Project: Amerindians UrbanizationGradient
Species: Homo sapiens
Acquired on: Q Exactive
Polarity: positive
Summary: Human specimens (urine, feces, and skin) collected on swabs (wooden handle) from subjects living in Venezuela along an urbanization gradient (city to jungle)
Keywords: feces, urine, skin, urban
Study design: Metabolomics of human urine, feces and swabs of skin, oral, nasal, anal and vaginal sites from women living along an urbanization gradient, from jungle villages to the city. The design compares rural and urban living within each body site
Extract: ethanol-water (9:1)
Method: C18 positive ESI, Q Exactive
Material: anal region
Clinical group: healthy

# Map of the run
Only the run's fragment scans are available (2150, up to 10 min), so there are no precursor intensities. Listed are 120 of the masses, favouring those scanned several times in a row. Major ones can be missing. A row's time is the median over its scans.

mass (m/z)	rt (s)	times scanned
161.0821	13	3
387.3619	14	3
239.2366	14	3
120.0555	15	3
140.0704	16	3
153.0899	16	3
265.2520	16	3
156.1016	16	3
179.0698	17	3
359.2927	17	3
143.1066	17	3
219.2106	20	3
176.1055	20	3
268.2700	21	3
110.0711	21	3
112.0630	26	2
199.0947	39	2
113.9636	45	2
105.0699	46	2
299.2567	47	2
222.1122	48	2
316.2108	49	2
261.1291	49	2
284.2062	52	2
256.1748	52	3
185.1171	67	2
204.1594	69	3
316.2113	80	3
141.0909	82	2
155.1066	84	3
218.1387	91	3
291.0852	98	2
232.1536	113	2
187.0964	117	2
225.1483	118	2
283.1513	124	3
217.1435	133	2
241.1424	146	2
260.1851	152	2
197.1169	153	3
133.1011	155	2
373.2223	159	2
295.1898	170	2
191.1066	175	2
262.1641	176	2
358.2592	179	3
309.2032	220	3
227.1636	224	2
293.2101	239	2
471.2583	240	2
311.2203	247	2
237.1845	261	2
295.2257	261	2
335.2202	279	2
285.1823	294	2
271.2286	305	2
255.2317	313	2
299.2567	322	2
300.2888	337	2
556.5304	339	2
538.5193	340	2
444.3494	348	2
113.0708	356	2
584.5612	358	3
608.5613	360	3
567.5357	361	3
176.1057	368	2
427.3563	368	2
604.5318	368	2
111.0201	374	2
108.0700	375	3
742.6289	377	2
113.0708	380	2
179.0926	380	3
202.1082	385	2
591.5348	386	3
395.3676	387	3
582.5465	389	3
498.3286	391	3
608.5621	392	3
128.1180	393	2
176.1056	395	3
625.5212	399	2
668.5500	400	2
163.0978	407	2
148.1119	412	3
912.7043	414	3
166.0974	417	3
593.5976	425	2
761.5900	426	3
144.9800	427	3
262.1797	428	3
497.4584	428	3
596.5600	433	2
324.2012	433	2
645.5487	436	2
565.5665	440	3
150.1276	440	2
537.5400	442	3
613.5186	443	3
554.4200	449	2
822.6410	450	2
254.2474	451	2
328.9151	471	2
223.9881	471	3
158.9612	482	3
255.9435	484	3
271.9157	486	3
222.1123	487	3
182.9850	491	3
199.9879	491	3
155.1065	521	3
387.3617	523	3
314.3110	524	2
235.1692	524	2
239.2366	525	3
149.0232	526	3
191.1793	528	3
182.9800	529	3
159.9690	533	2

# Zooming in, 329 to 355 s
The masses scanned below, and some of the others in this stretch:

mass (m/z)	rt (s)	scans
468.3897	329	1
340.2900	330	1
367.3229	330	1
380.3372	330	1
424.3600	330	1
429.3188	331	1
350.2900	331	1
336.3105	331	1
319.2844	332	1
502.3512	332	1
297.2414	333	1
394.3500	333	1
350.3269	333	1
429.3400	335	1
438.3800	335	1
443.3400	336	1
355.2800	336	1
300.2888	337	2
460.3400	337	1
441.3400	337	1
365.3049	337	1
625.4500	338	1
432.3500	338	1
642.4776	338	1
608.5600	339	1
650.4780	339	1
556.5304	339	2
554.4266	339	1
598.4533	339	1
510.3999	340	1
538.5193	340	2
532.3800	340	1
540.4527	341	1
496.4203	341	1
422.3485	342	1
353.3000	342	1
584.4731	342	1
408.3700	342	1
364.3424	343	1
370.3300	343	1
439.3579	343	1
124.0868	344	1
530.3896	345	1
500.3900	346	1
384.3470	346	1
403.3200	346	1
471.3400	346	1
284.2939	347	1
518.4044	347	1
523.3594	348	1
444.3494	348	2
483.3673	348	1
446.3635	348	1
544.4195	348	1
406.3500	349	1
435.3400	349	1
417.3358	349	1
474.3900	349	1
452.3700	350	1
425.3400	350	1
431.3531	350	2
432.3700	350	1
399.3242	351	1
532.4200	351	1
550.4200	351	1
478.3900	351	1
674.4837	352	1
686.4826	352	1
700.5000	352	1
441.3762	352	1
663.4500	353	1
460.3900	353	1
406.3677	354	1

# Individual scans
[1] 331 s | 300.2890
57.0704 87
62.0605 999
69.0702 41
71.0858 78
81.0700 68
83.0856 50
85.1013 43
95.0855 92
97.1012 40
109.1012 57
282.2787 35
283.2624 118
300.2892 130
Palmitoylethanolamide, C18H37NO2, [M+H]+, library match (level 2). SMILES CCCCCCCCCCCCCCCC(=O)NCCO Chain, branch and double-bond positions are not determined.

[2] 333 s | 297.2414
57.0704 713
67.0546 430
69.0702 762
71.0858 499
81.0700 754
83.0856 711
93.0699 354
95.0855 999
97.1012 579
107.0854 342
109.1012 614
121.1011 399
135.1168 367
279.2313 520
The ion is C18H33O3+. (p = 1.00)

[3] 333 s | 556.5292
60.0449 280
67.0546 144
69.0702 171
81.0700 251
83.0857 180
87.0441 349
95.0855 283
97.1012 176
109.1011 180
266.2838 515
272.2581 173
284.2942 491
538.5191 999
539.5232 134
Losses from the precursor: H2O to 538.5191. C34H70NO4+; most likely C34H69NO4 as [M+H]+. No structure assigned. (p = 0.98)

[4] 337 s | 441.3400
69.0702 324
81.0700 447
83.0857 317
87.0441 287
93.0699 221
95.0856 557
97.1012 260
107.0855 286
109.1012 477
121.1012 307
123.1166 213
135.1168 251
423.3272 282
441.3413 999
Fragments with one fitting formula: 109.1012 C8H13+, 95.0856 C7H11+, 83.0857 C6H11+, 81.0700 C6H9+, 69.0702 C5H9+.

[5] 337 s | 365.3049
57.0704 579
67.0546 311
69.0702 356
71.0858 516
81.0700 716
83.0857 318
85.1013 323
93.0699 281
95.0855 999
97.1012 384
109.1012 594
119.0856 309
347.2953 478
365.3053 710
Losses from the precursor: H2O to 347.2953. Tentatively the lipid MG 20:2 (C23H42O4, [M+H-H2O]+). (p = 0.67)

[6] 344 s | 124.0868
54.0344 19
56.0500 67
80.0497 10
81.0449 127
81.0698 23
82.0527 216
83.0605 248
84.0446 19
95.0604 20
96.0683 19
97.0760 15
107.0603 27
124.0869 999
The ion is C6H10N3+. (p = 1.00)

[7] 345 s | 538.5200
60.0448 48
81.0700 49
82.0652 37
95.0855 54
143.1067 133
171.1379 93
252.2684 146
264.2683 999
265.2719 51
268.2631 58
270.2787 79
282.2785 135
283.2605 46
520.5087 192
Fragments are those of a ceramide. Mass fits Cer 18:1;O2/16:0, C34H67NO3, as [M+H]+.

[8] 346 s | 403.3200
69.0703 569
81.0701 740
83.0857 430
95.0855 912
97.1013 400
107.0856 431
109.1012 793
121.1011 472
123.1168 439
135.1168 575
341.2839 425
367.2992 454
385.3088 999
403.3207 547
Level 3: related to the [M+H-H2O]+ ion of cholestan-6-oxo-3,5-diol (LMST01010126), CC(C)CCCC(C)C1CCC2C3CC(=O)C4(O)CC(O)CCC4(C)C3CCC12C, with +O -CH2 (+1.9793 Da). Ion formula C26H43O3+. The formula is firmer than the structure.

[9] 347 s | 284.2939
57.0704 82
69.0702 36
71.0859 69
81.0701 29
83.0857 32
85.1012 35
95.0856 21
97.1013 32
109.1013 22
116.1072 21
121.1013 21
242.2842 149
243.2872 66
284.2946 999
Losses from the precursor: C2H2O to 242.2842. Best ion formula, uncertain: C18H38NO+. (p = 0.82)

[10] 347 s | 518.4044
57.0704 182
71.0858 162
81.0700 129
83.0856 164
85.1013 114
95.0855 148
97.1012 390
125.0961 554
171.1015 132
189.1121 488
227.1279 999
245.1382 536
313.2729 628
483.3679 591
Losses from the precursor: H2O + NH3 to 483.3679. Best ion formula, uncertain: C28H56NO7+.

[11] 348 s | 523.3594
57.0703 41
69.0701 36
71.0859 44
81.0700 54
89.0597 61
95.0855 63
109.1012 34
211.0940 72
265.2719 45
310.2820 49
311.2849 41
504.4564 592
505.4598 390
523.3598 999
The ion is C28H52NaO7+. This scan alone may not settle the call.

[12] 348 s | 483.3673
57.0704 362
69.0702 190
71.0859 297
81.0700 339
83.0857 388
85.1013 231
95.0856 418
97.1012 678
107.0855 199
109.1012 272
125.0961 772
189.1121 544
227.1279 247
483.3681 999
Best ion formula, uncertain: C28H51O6+. Possibly formed in the source. (p = 0.89)

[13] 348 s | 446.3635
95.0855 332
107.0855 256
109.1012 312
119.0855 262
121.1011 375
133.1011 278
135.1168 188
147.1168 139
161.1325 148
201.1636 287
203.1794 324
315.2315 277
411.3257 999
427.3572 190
Losses from the precursor: H2O + NH3 to 411.3257. Fragments with one fitting formula: 135.1168 C10H15+, 119.0855 C9H11+, 109.1012 C8H13+, 107.0855 C8H11+, 95.0855 C7H11+. Tentative formulas, best first: C28H48NO3+, score 0.46.

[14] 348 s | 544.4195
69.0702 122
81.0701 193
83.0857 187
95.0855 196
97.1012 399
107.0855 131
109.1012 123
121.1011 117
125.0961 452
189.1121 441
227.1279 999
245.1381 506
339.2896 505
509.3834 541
Losses from the precursor: H2O + NH3 to 509.3834. Best ion formula, uncertain: C30H58NO7+.

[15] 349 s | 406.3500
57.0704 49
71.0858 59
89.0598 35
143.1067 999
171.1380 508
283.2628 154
[M+NH4]+ of C22H44O5; a weak lead is 2-[2-(2-decoxyethoxy)ethoxy]ethyl hexanoate, CCCCCCCCCCOCCOCCOCCOC(=O)CCCCC or something close to it. (p = 0.64) Likely class: Fatty Acyls.

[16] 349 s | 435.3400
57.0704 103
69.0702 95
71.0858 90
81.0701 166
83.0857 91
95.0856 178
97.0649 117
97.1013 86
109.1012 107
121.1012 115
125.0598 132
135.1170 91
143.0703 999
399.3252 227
Fragments with one fitting formula: 109.1012 C8H13+, 95.0856 C7H11+, 81.0701 C6H9+, 69.0702 C5H9+, 57.0704 C4H9+. Tentative formulas, best first: C22H47N2O6+, score 0.14.

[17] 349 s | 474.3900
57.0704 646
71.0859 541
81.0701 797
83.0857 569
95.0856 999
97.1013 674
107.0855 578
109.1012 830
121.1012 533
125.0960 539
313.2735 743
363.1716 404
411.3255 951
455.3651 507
C30H52NO3+; most likely C30H48O3 as [M+NH4]+. No structure assigned. (p = 0.80).
Chance of each structure for C30H48O3 [M+NH4]+:
- Ursolic acid, CC1CCC2(C(=O)O)CCC3(C)C(=CCC4C5(C)CCC(O)C(C)(C)C5CCC43C)C2C1C, p=0.06
- Oleanolic acid, CC1(C)CCC2(C(=O)O)CCC3(C)C(=CCC4C5(C)CCC(O)C(C)(C)C5CCC43C)C2C1, p=0.04
- Maprounic acid, CC1(C)CCC2(C(=O)O)CC=C3C(C)(CCC4C3(C)CCC3C(C)(C)C(O)CCC43C)C2C1, p=0.03
- Katonic acid, CC1(C(=O)O)CCC2(C)CCC3(C)C(=CCC4C5(C)CCC(O)C(C)(C)C5CCC43C)C2C1, p=0.03
- Bryonolic acid, CC1(C(=O)O)CCC2(C)CCC3(C)C4=C(CCC3(C)C2C1)C1(C)CCC(O)C(C)(C)C1CC4, p=0.03
- not listed, p=0.81

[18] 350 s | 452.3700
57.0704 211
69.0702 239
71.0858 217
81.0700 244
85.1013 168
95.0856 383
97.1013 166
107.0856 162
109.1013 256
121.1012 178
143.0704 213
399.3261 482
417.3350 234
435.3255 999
Losses from the precursor: H2O + NH3 to 417.3350. Best ion formula, uncertain: C27H50NO4+. This ion alone may not settle the call. (p = 0.54)

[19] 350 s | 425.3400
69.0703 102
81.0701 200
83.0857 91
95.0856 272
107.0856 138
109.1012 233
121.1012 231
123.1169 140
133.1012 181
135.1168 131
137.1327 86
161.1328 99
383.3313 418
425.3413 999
Losses from the precursor: C2H2O to 383.3313. The ion is C29H45O2+. This scan alone may not settle the call. (p = 0.96)

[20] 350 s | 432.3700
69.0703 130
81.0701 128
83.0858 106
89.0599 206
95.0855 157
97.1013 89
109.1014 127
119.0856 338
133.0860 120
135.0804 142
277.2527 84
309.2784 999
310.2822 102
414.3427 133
The ion is C24H50NO5+. (p = 0.99) Likely class: Fatty Acyls.

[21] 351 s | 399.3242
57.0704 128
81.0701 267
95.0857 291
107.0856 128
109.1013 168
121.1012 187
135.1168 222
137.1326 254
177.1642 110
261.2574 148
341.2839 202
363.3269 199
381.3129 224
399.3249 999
Best ion formula, uncertain: C27H43O2+. (p = 0.76)

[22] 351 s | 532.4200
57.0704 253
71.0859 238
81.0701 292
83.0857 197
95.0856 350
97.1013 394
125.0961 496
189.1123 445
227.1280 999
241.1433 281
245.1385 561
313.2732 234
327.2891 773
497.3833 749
Losses from the precursor: H2O + NH3 to 497.3833. Best ion formula, uncertain: C29H58NO7+.

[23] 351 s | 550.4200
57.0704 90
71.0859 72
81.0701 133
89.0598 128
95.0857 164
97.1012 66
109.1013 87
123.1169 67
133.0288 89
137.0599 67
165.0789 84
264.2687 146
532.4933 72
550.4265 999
Fragments with one fitting formula: 109.1013 C8H13+, 95.0857 C7H11+, 89.0598 C4H9O2+, 81.0701 C6H9+, 57.0704 C4H9+. Possible markers: 89.0598 (polyethylene glycol unit).

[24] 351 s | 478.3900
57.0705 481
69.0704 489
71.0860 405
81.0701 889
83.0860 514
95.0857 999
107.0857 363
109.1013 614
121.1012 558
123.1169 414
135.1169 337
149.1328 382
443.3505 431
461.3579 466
Best ion formula, uncertain: C29H52NO4+. This scan alone may not settle the call. (p = 0.66)

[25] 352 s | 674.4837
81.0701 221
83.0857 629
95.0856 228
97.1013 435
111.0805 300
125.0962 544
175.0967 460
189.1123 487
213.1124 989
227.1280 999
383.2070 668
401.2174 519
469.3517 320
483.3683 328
Best ion formula, uncertain: C36H68NO10+.

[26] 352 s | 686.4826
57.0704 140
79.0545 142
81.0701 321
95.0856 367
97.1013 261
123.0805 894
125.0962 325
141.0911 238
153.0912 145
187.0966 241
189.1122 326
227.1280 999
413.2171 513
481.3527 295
Best ion formula, uncertain: C37H68NO10+.

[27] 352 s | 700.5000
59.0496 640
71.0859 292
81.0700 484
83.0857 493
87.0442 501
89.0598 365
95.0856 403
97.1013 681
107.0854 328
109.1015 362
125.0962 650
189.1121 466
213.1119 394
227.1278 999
Best ion formula, uncertain: C38H70NO10+. (p = 0.81)

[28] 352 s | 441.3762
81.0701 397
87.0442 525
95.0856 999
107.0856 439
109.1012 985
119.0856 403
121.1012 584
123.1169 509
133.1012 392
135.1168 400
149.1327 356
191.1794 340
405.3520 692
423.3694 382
Fragments with one fitting formula: 123.1169 C9H15+, 109.1012 C8H13+, 107.0856 C8H11+, 95.0856 C7H11+, 87.0442 C4H7O2+.

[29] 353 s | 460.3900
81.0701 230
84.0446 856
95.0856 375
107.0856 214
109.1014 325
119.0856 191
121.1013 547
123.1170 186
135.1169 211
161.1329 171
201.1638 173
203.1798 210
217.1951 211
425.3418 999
Fragments with one fitting formula: 109.1014 C8H13+, 107.0856 C8H11+, 95.0856 C7H11+, 84.0446 C4H6NO+, 81.0701 C6H9+. Possible markers: 84.0446 (glutamate or glutamine fragment). Tentative formulas, best first: C28H50N3O2+, score 0.28.

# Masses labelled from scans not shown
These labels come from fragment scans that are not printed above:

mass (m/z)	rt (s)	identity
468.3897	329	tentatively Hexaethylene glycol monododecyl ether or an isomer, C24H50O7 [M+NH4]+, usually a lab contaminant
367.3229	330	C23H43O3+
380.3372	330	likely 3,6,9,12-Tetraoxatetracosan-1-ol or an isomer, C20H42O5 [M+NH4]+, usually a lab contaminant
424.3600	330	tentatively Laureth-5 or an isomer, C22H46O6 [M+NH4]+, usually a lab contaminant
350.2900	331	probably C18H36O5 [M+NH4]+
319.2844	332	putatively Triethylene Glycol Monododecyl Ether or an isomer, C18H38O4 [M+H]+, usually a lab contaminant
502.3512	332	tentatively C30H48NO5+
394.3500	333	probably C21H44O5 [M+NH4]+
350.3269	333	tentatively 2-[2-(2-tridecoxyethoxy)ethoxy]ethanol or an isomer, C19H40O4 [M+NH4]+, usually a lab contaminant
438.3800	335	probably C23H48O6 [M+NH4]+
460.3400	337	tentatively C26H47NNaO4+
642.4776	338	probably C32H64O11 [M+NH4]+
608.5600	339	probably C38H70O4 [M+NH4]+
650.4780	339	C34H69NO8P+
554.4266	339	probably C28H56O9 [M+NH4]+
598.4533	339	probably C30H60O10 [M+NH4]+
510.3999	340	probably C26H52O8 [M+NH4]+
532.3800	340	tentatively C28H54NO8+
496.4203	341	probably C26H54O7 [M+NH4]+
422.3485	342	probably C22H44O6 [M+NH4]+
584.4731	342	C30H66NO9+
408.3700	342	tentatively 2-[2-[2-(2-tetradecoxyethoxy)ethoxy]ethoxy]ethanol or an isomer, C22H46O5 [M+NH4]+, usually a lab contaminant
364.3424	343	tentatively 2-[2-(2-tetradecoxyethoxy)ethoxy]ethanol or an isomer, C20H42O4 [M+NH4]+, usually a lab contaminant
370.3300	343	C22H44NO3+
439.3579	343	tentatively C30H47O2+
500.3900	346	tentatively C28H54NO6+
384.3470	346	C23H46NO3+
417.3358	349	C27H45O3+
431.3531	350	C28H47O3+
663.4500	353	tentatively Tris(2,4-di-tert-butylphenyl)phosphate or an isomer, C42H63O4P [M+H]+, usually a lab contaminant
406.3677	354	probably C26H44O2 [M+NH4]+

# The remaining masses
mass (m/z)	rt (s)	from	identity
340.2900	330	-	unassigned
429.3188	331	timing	probably [M+Na]+ of the molecule that gives 424.3600 (tentatively Laureth-5 or an isomer), usually a lab contaminant
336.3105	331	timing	probably [M+NH4]+ of the molecule that gives 319.2844 (putatively Triethylene Glycol Monododecyl Ether or an isomer), usually a lab contaminant
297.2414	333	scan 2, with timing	probably [M+H-2H2O]+ of the molecule that gives 350.2900 (C18H36O5)
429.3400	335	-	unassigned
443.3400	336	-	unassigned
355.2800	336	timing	probably [M+Na]+ of the molecule that gives 350.3269 (tentatively 2-[2-(2-tridecoxyethoxy)ethoxy]ethanol or an isomer), usually a lab contaminant
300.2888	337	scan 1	putatively Palmitoylethanolamide or an isomer, C18H37NO2 [M+H]+
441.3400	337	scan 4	unassigned
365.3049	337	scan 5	tentatively MG 20:2, C23H42O4 [M+H-H2O]+
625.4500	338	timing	probably [M+H]+ of the molecule that gives 642.4776 (C32H64O11)
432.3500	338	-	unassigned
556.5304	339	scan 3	probably C34H69NO4 [M+H]+
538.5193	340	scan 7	Cer 18:1;O2/16:0, C34H67NO3 [M+H]+
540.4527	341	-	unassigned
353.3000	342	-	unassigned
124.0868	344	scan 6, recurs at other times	C6H10N3+ (perhaps background, or a peak's tail)
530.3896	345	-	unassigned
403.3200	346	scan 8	C26H43O3+
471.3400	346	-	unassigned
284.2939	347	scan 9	tentatively C18H38NO+
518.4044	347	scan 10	tentatively C28H56NO7+
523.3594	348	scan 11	probably C28H52NaO7+
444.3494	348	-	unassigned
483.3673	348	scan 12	tentatively C28H51O6+
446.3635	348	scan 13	unassigned
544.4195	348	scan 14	tentatively C30H58NO7+
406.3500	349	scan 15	tentatively 2-[2-(2-decoxyethoxy)ethoxy]ethyl hexanoate or an isomer, C22H44O5 [M+NH4]+, usually a lab contaminant
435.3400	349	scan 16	unassigned
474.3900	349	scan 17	probably C30H48O3 [M+NH4]+
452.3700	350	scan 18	tentatively C27H50NO4+
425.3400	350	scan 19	probably C29H45O2+
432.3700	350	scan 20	C24H50NO5+
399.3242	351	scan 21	tentatively C27H43O2+
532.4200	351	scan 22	tentatively C29H58NO7+
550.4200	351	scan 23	unassigned
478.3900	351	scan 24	tentatively C29H52NO4+
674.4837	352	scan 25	tentatively C36H68NO10+
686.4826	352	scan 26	tentatively C37H68NO10+
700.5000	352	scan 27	tentatively C38H70NO10+
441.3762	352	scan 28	unassigned
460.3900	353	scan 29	unassigned

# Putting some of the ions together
- At 330 s, 2 masses probably come from one molecule, tentatively Laureth-5 or an isomer (C22H46O6), usually a lab contaminant: 424.3600 [M+NH4]+ and 429.3188 [M+Na]+.
- At 331 s, 2 masses probably come from one molecule, C18H36O5: 350.2900 [M+NH4]+ and 297.2414 [M+H-2H2O]+.
- At 332 s, 2 masses probably come from one molecule, putatively Triethylene Glycol Monododecyl Ether or an isomer (C18H38O4), usually a lab contaminant: 319.2844 [M+H]+ and 336.3105 [M+NH4]+.
- At 333 s, 2 masses probably come from one molecule, tentatively 2-[2-(2-tridecoxyethoxy)ethoxy]ethanol or an isomer (C19H40O4), usually a lab contaminant: 350.3269 [M+NH4]+ and 355.2800 [M+Na]+.
- At 338 s, 2 masses probably come from one molecule, C32H64O11: 642.4776 [M+NH4]+ and 625.4500 [M+H]+.